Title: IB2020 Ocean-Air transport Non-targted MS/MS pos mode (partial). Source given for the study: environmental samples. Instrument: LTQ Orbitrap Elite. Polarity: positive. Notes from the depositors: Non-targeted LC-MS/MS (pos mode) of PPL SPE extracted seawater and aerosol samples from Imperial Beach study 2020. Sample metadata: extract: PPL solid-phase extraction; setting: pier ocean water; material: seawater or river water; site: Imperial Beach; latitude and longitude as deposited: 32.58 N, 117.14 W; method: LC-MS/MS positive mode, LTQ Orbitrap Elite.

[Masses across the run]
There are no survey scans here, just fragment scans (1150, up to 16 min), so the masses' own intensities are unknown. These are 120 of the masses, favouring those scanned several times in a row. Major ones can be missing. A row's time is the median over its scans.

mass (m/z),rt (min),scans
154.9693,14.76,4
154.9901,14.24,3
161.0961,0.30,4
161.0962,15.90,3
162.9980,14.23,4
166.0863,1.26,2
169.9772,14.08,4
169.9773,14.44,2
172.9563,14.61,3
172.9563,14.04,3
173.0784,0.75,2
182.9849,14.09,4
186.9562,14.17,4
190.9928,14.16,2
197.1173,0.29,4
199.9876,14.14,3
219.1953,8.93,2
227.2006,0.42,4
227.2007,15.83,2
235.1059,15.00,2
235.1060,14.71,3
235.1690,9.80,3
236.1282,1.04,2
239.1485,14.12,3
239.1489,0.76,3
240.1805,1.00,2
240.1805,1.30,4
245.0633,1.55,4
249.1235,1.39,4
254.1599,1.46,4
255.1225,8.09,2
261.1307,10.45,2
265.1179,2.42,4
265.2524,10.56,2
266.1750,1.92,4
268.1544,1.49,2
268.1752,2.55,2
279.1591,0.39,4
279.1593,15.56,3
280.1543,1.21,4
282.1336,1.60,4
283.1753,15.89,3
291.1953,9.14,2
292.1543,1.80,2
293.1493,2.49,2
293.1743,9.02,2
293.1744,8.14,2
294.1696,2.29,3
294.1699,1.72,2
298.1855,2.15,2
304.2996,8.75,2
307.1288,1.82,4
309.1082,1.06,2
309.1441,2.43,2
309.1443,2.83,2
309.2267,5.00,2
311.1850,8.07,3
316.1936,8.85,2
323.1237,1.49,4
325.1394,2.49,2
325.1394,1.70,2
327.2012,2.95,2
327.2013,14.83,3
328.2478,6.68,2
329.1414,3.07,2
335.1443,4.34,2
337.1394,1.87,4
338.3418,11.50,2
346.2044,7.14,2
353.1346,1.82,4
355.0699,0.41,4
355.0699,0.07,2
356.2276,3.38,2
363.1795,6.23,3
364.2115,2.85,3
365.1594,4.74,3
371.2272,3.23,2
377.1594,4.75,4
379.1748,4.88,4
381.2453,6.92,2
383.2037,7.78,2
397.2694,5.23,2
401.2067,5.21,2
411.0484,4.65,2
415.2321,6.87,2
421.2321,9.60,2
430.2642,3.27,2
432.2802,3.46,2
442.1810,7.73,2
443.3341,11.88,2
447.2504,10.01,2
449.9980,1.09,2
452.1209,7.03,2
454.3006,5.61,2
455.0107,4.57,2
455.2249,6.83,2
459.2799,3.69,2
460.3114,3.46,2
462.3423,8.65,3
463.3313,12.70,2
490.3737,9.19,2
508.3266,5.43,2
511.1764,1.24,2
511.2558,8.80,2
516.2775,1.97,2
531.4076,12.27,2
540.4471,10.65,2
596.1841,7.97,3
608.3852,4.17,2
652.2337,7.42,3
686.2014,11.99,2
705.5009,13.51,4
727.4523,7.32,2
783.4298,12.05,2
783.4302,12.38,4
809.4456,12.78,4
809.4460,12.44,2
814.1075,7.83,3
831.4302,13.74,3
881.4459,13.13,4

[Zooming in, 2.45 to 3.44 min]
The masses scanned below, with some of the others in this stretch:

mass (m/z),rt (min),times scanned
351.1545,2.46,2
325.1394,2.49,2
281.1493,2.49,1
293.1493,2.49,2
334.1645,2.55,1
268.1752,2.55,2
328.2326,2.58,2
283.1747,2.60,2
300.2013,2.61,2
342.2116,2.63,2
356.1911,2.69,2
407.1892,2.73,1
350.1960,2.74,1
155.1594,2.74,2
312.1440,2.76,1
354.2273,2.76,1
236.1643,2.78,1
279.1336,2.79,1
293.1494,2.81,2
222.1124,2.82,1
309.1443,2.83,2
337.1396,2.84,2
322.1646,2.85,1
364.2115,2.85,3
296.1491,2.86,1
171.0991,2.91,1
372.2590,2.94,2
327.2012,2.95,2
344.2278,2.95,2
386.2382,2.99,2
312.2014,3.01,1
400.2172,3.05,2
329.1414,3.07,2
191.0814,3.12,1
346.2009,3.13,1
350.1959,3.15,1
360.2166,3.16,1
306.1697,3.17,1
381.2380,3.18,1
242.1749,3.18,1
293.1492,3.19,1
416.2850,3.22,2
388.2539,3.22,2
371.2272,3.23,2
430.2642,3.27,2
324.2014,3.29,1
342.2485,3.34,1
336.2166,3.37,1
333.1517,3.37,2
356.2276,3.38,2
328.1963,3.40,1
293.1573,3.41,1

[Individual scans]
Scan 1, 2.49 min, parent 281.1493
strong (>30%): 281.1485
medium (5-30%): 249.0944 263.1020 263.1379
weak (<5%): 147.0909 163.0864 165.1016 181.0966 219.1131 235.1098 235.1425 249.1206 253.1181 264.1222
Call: Tentative composition C14H21N2O4+.

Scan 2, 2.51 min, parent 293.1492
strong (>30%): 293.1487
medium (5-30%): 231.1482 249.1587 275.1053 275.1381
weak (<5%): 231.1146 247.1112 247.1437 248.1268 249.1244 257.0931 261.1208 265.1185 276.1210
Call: Tentatively Epiderstatin, CC1CC(C)C(O)=NC1=CC(=O)CC1CC(=O)N=C(O)C1 (C15H20N2O4, [M+H]+). Estimated probability 0.54.
Peaks:
  m/z 231.1482 C14H19N2O+ (CH2O3 lost)
  m/z 247.1437 C14H19N2O2+ (CH2O2 lost)
  m/z 248.1268 C14H18NO3+ (CH3NO lost)
  m/z 249.1587 C14H21N2O2+ (CO2 lost)
  m/z 275.1381 C15H19N2O3+ (H2O lost)
  m/z 276.1210 C15H18NO4+ (NH3 lost)
  m/z 293.1487 C15H21N2O4+ precursor
Ranked candidates for C15H20N2O4 [M+H]+:
  Epiderstatin, CC1CC(C)C(O)=NC1=CC(=O)CC1CC(=O)N=C(O)C1: 0.54
  CC1(C)CC(=N)C(=C(O)CC2CC(=O)NC(=O)C2)C(=O)C1: 0.03
  none of these: 0.43

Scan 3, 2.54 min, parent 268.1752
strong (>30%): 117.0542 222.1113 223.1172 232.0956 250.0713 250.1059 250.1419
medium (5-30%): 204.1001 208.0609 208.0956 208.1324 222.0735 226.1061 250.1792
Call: Composition C11H26NO6+; not identified further. A better scan would help confirm this.

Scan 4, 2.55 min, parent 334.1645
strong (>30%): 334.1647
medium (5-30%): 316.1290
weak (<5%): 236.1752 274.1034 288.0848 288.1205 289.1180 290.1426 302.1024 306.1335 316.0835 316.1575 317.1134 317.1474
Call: Losses from the precursor: C2H6O to 288.1205. Formula candidates: C18H24NO5+, score 0.64. The first would be C18H23NO5 as [M+H]+.

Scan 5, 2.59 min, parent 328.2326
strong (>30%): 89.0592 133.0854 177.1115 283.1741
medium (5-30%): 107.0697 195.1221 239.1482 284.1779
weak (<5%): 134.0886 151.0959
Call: Likely formula C14H30O7 ([M+NH4]+, ion C14H34NO7+). Estimated probability 0.90. Class: Organooxygen compounds.
Peaks:
  m/z 89.0592 C4H9O2+
  m/z 107.0697 C4H11O3+
  m/z 133.0854 C6H13O3+
  m/z 151.0959 C6H15O4+ (C8H19NO3 lost)
  m/z 177.1115 C8H17O4+
  m/z 195.1221 C8H19O5+ (C6H15NO2 lost)
  m/z 239.1482 C10H23O6+ (C4H11NO lost)
  m/z 283.1741 C12H27O7+ (C2H7N lost)
Ranked candidates for C14H30O7 [M+NH4]+:
  CCOCCOCCOCCOCCOCCOCCO: 0.61
  none of these: 0.39

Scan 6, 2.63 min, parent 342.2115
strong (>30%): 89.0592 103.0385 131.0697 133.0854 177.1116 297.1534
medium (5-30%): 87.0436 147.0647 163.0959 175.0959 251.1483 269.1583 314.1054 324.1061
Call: [M+NH4]+ of C14H28O8; a weak lead is CCOC(=O)COCCOCCOCCOCCOCCO or something close to it. Estimated probability 0.51.
Peaks:
  m/z 87.0436 C4H7O2+
  m/z 89.0592 C4H9O2+
  m/z 103.0385 C4H7O3+
  m/z 131.0697 C6H11O3+
  m/z 133.0854 C6H13O3+
  m/z 147.0647 C6H11O4+
  m/z 163.0959 C7H15O4+ (C7H17NO4 lost)
  m/z 175.0959 C8H15O4+
  m/z 177.1116 C8H17O4+ (C6H15NO4 lost)
  m/z 251.1483 C11H23O6+ (C3H9NO2 lost)
  m/z 269.1583 C11H25O7+ (C3H7NO lost)
  m/z 297.1534 C12H25O8+ (C2H7N lost)
Ranked candidates for C14H28O8 [M+NH4]+:
  CCOC(=O)COCCOCCOCCOCCOCCO: 0.42
  none of these: 0.58

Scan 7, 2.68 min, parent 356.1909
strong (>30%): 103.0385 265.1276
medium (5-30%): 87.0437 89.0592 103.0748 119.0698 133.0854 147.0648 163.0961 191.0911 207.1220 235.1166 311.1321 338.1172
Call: Likely formula C14H26O9 ([M+NH4]+, ion C14H30NO9+). Estimated probability 0.78.
Peaks:
  m/z 87.0437 C4H7O2+
  m/z 89.0592 C4H9O2+
  m/z 103.0385 C4H7O3+
  m/z 103.0748 C5H11O2+
  m/z 119.0698 C5H11O3+
  m/z 133.0854 C6H13O3+
  m/z 147.0648 C6H11O4+
  m/z 163.0961 C7H15O4+ (C7H15NO5 lost)
  m/z 191.0911 C8H15O5+ (C6H15NO4 lost)
  m/z 207.1220 C9H19O5+ (C5H11NO4 lost)
  m/z 235.1166 C10H19O6+ (C4H11NO3 lost)
  m/z 265.1276 C11H21O7+ (C3H9NO2 lost)
  m/z 311.1321 C12H23O9+ (C2H7N lost)
Ranked candidates for C14H26O9 [M+NH4]+:
  CCOC(=O)COCCOCCOCCOCCOCC(=O)O: 0.21
  none of these: 0.79

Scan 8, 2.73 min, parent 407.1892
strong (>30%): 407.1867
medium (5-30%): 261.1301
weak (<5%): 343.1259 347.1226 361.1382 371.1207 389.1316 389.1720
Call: Likely formula C16H32O10 ([M+Na]+, ion C16H32NaO10+). A better scan would help confirm this. Estimated probability 0.81.
Peaks:
  m/z 261.1301 C10H22NaO6+ (C6H10O4 lost)
  m/z 407.1867 C16H32NaO10+ precursor

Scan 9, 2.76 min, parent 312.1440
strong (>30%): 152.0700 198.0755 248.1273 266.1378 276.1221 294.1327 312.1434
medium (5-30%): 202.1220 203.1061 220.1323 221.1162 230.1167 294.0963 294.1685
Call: [M+H]+ of C15H21NO6; a weak lead is Domoic acid, CC(=CC=CC(C)C(=O)O)C1CNC(C(=O)O)C1CC(=O)O or something close to it. Estimated probability 0.56.
Peaks:
  m/z 152.0700 C8H10NO2+ (C7H12O4 lost)
  m/z 198.0755 C9H12NO4+ (C6H10O2 lost)
  m/z 202.1220 C13H16NO+ (C2H6O5 lost)
  m/z 203.1061 C13H15O2+ (C2H7NO4 lost)
  m/z 220.1323 C13H18NO2+ (C2H4O4 lost)
  m/z 221.1162 C13H17O3+ (C2H5NO3 lost)
  m/z 230.1167 C14H16NO2+
  m/z 248.1273 C14H18NO3+ (CH2O2 + H2O lost)
  m/z 266.1378 C14H20NO4+ (CH2O2 lost)
  m/z 276.1221 C15H18NO4+ (2 H2O lost)
  m/z 294.1327 C15H20NO5+ (H2O lost)
  m/z 312.1434 C15H22NO6+ precursor
Ranked candidates for C15H21NO6 [M+H]+:
  Domoic acid, CC(=CC=CC(C)C(=O)O)C1CNC(C(=O)O)C1CC(=O)O: 0.45
  none of these: 0.55

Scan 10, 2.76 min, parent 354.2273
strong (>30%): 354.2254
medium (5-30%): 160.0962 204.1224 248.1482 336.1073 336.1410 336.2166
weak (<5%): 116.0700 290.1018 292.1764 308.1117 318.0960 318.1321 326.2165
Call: Losses from the precursor: H2O to 336.2166. Formula candidates: C19H32NO5+, score 0.86. The first would be C19H31NO5 as [M+H]+. If C19H32NO5+: fragments: 336.2166 C19H30NO4+, 248.1482 C11H22NO5+, 204.1224 C9H18NO4+, 160.0962 C7H14NO3+, 116.0700 C5H10NO2+.

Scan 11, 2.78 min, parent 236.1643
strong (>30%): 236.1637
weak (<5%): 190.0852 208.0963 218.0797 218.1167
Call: Tentative composition C14H22NO2+. A better scan would help confirm this.

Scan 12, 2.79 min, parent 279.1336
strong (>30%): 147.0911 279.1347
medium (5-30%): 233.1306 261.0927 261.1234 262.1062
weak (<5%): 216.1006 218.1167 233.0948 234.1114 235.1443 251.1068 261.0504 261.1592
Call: Losses from the precursor: NH3 to 262.1062, C5H8O4 to 147.0911. Formula candidates: C14H19N2O4+, score 0.95. The first would be C14H18N2O4 as [M+H]+. If C14H19N2O4+: assigned product ions: 262.1062 C14H16NO4+, 234.1114 C13H16NO3+, 218.1167 C13H16NO2+, 216.1006 C13H14NO2+, 147.0911 C9H11N2+.

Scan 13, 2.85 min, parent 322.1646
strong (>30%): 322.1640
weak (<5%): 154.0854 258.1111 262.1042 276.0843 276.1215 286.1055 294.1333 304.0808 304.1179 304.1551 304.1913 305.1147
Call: Losses from the precursor: C2H4 to 294.1333, C2H6O to 276.1215. By mass alone: 154.0854 C8H12NO2+.

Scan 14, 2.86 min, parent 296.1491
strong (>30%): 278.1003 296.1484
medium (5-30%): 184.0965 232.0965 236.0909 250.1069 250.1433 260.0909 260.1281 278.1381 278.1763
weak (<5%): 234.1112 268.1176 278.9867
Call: Likely formula C15H21NO5 ([M+H]+, ion C15H22NO5+). Estimated probability 0.85.
Peaks:
  m/z 184.0965 C9H14NO3+ (C6H8O2 lost)
  m/z 232.0965 C13H14NO3+
  m/z 234.1112 C13H16NO3+ (C2H6O2 lost)
  m/z 236.0909 C12H14NO4+ (C3H8O lost)
  m/z 250.1069 C13H16NO4+ (C2H6O lost)
  m/z 250.1433 C14H20NO3+ (CH2O2 lost)
  m/z 268.1176 C13H18NO5+ (C2H4 lost)
  m/z 278.1381 C15H20NO4+ (H2O lost)
  m/z 296.1484 C15H22NO5+ precursor

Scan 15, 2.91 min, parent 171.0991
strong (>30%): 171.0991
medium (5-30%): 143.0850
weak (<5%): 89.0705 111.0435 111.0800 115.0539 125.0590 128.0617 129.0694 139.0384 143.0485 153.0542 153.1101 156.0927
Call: By mass alone: 125.0590 C7H9O2+, 111.0435 C6H7O2+.

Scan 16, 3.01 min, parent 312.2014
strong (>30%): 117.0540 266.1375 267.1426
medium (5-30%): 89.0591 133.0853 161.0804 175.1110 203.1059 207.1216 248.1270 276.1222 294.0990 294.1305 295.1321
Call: Likely formula C13H26O7 ([M+NH4]+, ion C13H30NO7+). Estimated probability 0.94.
Peaks:
  m/z 89.0591 C4H9O2+
  m/z 117.0540 C5H9O3+
  m/z 133.0853 C6H13O3+ (C7H17NO4 lost)
  m/z 161.0804 C7H13O4+
  m/z 207.1216 C9H19O5+ (C4H11NO2 lost)
  m/z 267.1426 C11H23O7+ (C2H7N lost)
Ranked candidates for C13H26O7 [M+NH4]+:
  CCOCCOCCOCCOCCOCC(=O)OC: 0.11
  none of these: 0.89

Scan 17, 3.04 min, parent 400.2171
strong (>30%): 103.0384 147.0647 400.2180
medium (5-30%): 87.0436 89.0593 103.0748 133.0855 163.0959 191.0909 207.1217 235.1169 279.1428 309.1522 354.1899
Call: Likely formula C16H30O10 ([M+NH4]+, ion C16H34NO10+). Estimated probability 0.91.
Peaks:
  m/z 87.0436 C4H7O2+
  m/z 89.0593 C4H9O2+
  m/z 103.0384 C4H7O3+
  m/z 103.0748 C5H11O2+
  m/z 133.0855 C6H13O3+
  m/z 147.0647 C6H11O4+
  m/z 163.0959 C7H15O4+
  m/z 191.0909 C8H15O5+
  m/z 207.1217 C9H19O5+ (C7H15NO5 lost)
  m/z 235.1169 C10H19O6+ (C6H15NO4 lost)
  m/z 279.1428 C12H23O7+ (C4H11NO3 lost)
  m/z 309.1522 C13H25O8+ (C3H9NO2 lost)
  m/z 400.2180 C16H34NO10+ precursor
Ranked candidates for C16H30O10 [M+NH4]+:
  COC(=O)CCOCCOCCOCCOCCOCCOCC(=O)O: 0.14
  CCOC(=O)COCCOCCOCCOCCOCCOCC(=O)O (in silico): 0.11
  none of these: 0.75

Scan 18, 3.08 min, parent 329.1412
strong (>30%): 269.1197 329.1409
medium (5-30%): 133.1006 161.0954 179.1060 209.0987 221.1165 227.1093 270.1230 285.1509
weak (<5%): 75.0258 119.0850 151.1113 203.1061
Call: Losses from the precursor: CO2 to 285.1509, C2H4O2 to 269.1197. Formula candidates: C16H25O5S+, score 0.81. If C16H25O5S+: assigned product ions: 285.1509 C15H25O3S+, 269.1197 C14H21O3S+, 227.1093 C12H19O2S+, 221.1165 C13H17O3+, 209.0987 C12H17OS+, 203.1061 C13H15O2+, 179.1060 C11H15O2+, 161.0954 C11H13O+, 151.1113 C10H15O+, 133.1006 C10H13+, 119.0850 C9H11+, 75.0258 C3H7S+.

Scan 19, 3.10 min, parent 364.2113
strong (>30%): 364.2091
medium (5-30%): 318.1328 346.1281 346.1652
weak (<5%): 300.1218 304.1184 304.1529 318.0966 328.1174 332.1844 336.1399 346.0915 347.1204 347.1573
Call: Composition C20H30NO5+; not identified further. A better scan would help confirm this.

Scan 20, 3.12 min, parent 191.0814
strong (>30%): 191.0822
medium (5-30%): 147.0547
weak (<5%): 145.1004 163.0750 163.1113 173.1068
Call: Formula candidates: C10H11N2O2+, score 0.63. The first would be C10H10N2O2 as [M+H]+.

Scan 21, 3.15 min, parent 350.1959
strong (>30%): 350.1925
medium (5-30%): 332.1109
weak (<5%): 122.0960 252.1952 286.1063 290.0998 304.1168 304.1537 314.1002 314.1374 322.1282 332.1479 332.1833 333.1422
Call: Losses from the precursor: H2O to 332.1833, C2H6O to 304.1537. By mass alone: 122.0960 C8H12N+.

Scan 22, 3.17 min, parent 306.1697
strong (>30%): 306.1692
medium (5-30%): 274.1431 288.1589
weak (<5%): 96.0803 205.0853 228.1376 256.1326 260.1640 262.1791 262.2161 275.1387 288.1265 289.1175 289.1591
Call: Likely formula C17H23NO4 ([M+H]+, ion C17H24NO4+). Estimated probability 0.92.
Peaks:
  m/z 96.0803 C6H10N+
  m/z 205.0853 C12H13O3+ (C5H11NO lost)
  m/z 228.1376 C15H18NO+ (C2H6O3 lost)
  m/z 256.1326 C16H18NO2+
  m/z 260.1640 C16H22NO2+ (CH2O2 lost)
  m/z 262.1791 C16H24NO2+ (CO2 lost)
  m/z 274.1431 C16H20NO3+ (CH4O lost)
  m/z 288.1589 C17H22NO3+ (H2O lost)
  m/z 306.1692 C17H24NO4+ precursor
Ranked candidates for C17H23NO4 [M+H]+:
  COC1CC=C2CCN3CCCC4(O)COC(=O)C=C4C23C1: 0.21
  COC1CC=C2CCN3CCCC4(CO)OC(=O)C=C4C23C1: 0.06
  CCC1=CC2CC3(OC(=O)C=C13)C1CCC(C(OC)OC)N21: 0.04
  COC(=O)CCC1CC2=CC(=O)OC23CC1N1CCCCC13 (in silico): 0.03
  none of these: 0.66

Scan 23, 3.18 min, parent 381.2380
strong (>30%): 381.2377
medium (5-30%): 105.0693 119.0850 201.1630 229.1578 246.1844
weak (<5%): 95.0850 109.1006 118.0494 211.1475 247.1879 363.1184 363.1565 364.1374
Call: Ion C20H33N2O5+; neutral C20H32N2O5, RDBE 6; structure open.
Peaks:
  m/z 95.0850 C7H11+
  m/z 105.0693 C8H9+
  m/z 109.1006 C8H13+
  m/z 118.0494 C4H8NO3+
  m/z 119.0850 C9H11+
  m/z 201.1630 C15H21+ (C5H12N2O5 lost)
  m/z 229.1578 C16H21O+ (C4H12N2O4 lost)
  m/z 246.1844 C16H24NO+ (C4H9NO4 lost)
  m/z 381.2377 C20H33N2O5+ precursor

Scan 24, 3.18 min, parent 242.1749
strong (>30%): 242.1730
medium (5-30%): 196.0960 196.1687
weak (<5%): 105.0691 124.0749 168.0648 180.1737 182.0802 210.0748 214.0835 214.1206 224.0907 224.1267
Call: Likely formula C13H23NO3 ([M+H]+, ion C13H24NO3+). Estimated probability 0.89. Class: Carboxylic acids and derivatives.
Peaks:
  m/z 105.0691 C8H9+
  m/z 124.0749 C7H10NO+ (C6H14O2 lost)
  m/z 180.1737 C12H22N+ (CH2O3 lost)
  m/z 196.1687 C12H22NO+ (CH2O2 lost)
  m/z 242.1730 C13H24NO3+ precursor

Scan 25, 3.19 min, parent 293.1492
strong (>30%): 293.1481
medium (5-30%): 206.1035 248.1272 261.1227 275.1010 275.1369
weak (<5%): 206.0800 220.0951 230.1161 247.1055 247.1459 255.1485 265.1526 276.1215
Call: Likely formula C15H20N2O4 ([M+H]+, ion C15H21N2O4+). Estimated probability 0.74.
Peaks:
  m/z 206.0800 C11H12NO3+ (C4H9NO lost)
  m/z 206.1035 C11H14N2O2+•
  m/z 220.0951 C12H14NO3+ (C3H7NO lost)
  m/z 230.1161 C14H16NO2+ (CH5NO2 lost)
  m/z 248.1272 C14H18NO3+ (CH3NO lost)
  m/z 261.1227 C14H17N2O3+ (CH4O lost)
  m/z 265.1526 C14H21N2O3+ (CO lost)
  m/z 275.1369 C15H19N2O3+ (H2O lost)
  m/z 276.1215 C15H18NO4+ (NH3 lost)
  m/z 293.1481 C15H21N2O4+ precursor
Ranked candidates for C15H20N2O4 [M+H]+:
  Bripiodionen, CC(C)C1OC(=C2C(=O)C(CC(N)=O)N=C2O)C=CC1C: 0.12
  Epiderstatin, CC1CC(C)C(O)=NC1=CC(=O)CC1CC(=O)N=C(O)C1: 0.09
  none of these: 0.79

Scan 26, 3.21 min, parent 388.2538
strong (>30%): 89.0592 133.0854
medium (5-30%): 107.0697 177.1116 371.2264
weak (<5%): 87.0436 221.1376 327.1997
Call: C16H34O9, seen as [M+NH4]+; assigned to Octaethylene glycol, OCCOCCOCCOCCOCCOCCOCCOCCO. Estimated probability 0.90. Class: Organooxygen compounds.
Peaks:
  m/z 89.0592 C4H9O2+
  m/z 107.0697 C4H11O3+
  m/z 133.0854 C6H13O3+
  m/z 177.1116 C8H17O4+
  m/z 371.2264 C16H35O9+ (NH3 lost)
Ranked candidates for C16H34O9 [M+NH4]+:
  Octaethylene glycol, OCCOCCOCCOCCOCCOCCOCCOCCO: 0.90
  none of these: 0.10

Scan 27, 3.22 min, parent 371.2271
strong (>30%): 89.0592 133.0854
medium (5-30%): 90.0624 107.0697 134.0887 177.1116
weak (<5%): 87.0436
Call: Elutes with scan 26, and the two masses fit one molecule, C16H34O9, as [M+NH4]+ there and [M+H]+ here. So this ion is probably C16H35O9+.
Peaks:
  m/z 87.0436 C4H7O2+
  m/z 89.0592 C4H9O2+
  m/z 107.0697 C4H11O3+
  m/z 133.0854 C6H13O3+
  m/z 177.1116 C8H17O4+ (C8H18O5 lost)

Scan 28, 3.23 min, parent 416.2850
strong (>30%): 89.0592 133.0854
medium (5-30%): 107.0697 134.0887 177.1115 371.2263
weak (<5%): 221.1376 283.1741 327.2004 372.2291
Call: Likely formula C18H38O9 ([M+NH4]+, ion C18H42NO9+). Estimated probability 0.84.
Peaks:
  m/z 89.0592 C4H9O2+
  m/z 107.0697 C4H11O3+
  m/z 133.0854 C6H13O3+
  m/z 177.1115 C8H17O4+
  m/z 283.1741 C12H27O7+ (C6H15NO2 lost)
  m/z 327.2004 C14H31O8+ (C4H11NO lost)
  m/z 371.2263 C16H35O9+ (C2H7N lost)
Ranked candidates for C18H38O9 [M+NH4]+:
  3,6,9,12,15,18,21,24-octaoxahexacosan-1-ol, CCOCCOCCOCCOCCOCCOCCOCCOCCO: 0.41
  none of these: 0.59

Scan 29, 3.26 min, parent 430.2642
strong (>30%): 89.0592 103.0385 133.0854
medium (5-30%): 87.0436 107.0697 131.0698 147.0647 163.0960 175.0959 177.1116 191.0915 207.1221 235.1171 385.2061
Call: Tentatively CCOC(=O)COCCOCCOCCOCCOCCOCCOCCO (C18H36O10, [M+NH4]+). Estimated probability 0.68. Class: Carboxylic acids and derivatives.
Peaks:
  m/z 87.0436 C4H7O2+
  m/z 89.0592 C4H9O2+
  m/z 103.0385 C4H7O3+
  m/z 107.0697 C4H11O3+
  m/z 131.0698 C6H11O3+
  m/z 133.0854 C6H13O3+
  m/z 147.0647 C6H11O4+
  m/z 163.0960 C7H15O4+
  m/z 175.0959 C8H15O4+
  m/z 177.1116 C8H17O4+
  m/z 191.0915 C8H15O5+
  m/z 207.1221 C9H19O5+
  m/z 235.1171 C10H19O6+
  m/z 385.2061 C16H33O10+ (C2H7N lost)
Ranked candidates for C18H36O10 [M+NH4]+:
  CCOC(=O)COCCOCCOCCOCCOCCOCCOCCO: 0.68
  COC(=O)CCOCCOCCOCCOCCOCCOCCOCCO: 0.05
  none of these: 0.27

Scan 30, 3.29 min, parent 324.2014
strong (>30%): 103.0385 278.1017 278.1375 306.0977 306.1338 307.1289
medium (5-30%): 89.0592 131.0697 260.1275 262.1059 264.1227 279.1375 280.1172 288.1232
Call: Tentative composition C14H30NO7+. This spectrum alone may not be enough to confirm it.

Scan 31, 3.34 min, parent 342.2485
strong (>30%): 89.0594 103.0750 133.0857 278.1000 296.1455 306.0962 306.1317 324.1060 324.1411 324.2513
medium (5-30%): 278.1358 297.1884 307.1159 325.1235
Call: Tentative composition C15H36NO7+. A better scan would help confirm this.

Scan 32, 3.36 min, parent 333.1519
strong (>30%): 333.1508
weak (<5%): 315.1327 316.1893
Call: Composition C13H26NaO8+; not identified further. This ion alone may not settle the call.

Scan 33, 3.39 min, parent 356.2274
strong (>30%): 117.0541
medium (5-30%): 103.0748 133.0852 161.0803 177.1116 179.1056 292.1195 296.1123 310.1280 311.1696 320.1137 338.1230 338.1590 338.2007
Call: Losses from the precursor: C2H7N to 311.1696. By mass alone: 133.0852 C6H13O3+, 117.0541 C5H9O3+, 103.0748 C5H11O2+. Formula candidates: C15H34NO8+, score 0.37.

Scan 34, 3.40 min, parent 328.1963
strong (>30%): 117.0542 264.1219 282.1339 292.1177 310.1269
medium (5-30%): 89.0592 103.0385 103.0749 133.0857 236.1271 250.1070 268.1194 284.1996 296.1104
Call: By mass alone: 133.0857 C6H13O3+, 117.0542 C5H9O3+, 103.0749 C5H11O2+, 103.0385 C4H7O3+, 89.0592 C4H9O2+.

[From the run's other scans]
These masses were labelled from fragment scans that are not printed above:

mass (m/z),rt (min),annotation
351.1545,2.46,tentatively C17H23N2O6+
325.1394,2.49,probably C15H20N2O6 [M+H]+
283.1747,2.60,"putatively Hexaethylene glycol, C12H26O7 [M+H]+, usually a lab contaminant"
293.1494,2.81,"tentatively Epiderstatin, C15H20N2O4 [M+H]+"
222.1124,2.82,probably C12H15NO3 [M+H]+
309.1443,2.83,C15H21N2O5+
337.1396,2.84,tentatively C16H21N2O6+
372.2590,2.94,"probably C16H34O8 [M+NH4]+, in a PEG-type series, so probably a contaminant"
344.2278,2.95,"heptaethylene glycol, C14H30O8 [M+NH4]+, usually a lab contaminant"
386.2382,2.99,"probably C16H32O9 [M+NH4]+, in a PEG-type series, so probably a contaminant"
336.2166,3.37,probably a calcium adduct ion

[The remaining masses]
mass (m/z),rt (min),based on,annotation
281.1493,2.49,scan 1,tentatively C14H21N2O4+
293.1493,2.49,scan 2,"tentatively Epiderstatin, C15H20N2O4 [M+H]+"
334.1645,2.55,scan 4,unassigned
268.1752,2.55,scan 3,probably C11H26NO6+
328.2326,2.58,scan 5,"probably C14H30O7 [M+NH4]+, in a PEG-type series, so probably a contaminant"
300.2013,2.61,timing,"probably [M+NH4]+ of the molecule that gives 283.1747 (putatively Hexaethylene glycol), usually a lab contaminant"
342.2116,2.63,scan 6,"tentatively CCOC(=O)COCCOCCOCCOCCOCCO or an isomer, C14H28O8 [M+NH4]+, usually a lab contaminant"
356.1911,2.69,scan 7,probably C14H26O9 [M+NH4]+
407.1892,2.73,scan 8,probably C16H32O10 [M+Na]+
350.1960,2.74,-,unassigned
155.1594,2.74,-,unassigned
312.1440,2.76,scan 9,"tentatively Domoic acid or an isomer, C15H21NO6 [M+H]+"
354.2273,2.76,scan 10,unassigned
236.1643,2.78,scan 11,tentatively C14H22NO2+
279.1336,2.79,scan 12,unassigned
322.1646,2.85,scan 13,unassigned
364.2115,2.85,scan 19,probably C20H30NO5+
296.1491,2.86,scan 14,probably C15H21NO5 [M+H]+
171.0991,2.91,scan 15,unassigned
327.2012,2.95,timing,"probably [M+H]+ of the molecule that gives 344.2278 (heptaethylene glycol), usually a lab contaminant"
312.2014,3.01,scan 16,probably C13H26O7 [M+NH4]+
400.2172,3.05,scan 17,probably C16H30O10 [M+NH4]+
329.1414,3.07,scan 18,unassigned
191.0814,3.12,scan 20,unassigned
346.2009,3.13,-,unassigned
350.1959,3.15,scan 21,unassigned
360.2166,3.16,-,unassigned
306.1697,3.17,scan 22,probably C17H23NO4 [M+H]+
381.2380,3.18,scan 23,C20H33N2O5+
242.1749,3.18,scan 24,probably C13H23NO3 [M+H]+
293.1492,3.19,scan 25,probably C15H20N2O4 [M+H]+
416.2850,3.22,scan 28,"probably C18H38O9 [M+NH4]+, in a PEG-type series, so probably a contaminant"
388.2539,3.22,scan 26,"Octaethylene glycol, C16H34O9 [M+NH4]+, usually a lab contaminant"
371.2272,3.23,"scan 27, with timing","probably [M+H]+ of the molecule that gives 388.2539 (Octaethylene glycol), usually a lab contaminant"
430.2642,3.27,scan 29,"tentatively CCOC(=O)COCCOCCOCCOCCOCCOCCOCCO, C18H36O10 [M+NH4]+, usually a lab contaminant"
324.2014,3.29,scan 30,tentatively C14H30NO7+
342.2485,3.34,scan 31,tentatively C15H36NO7+
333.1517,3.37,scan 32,probably C13H26NaO8+
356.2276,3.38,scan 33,unassigned
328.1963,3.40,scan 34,unassigned
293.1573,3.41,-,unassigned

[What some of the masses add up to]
- At 2.60 min, 2 masses probably come from one molecule, putatively Hexaethylene glycol (C12H26O7), usually a lab contaminant: 283.1747 [M+H]+ and 300.2013 [M+NH4]+.
- At 2.95 min, 2 masses probably come from one molecule, heptaethylene glycol (C14H30O8), usually a lab contaminant: 344.2278 [M+NH4]+ and 327.2012 [M+H]+.
- At 3.22 min, 2 masses probably come from one molecule, Octaethylene glycol (C16H34O9), usually a lab contaminant: 388.2539 [M+NH4]+ and 371.2272 [M+H]+.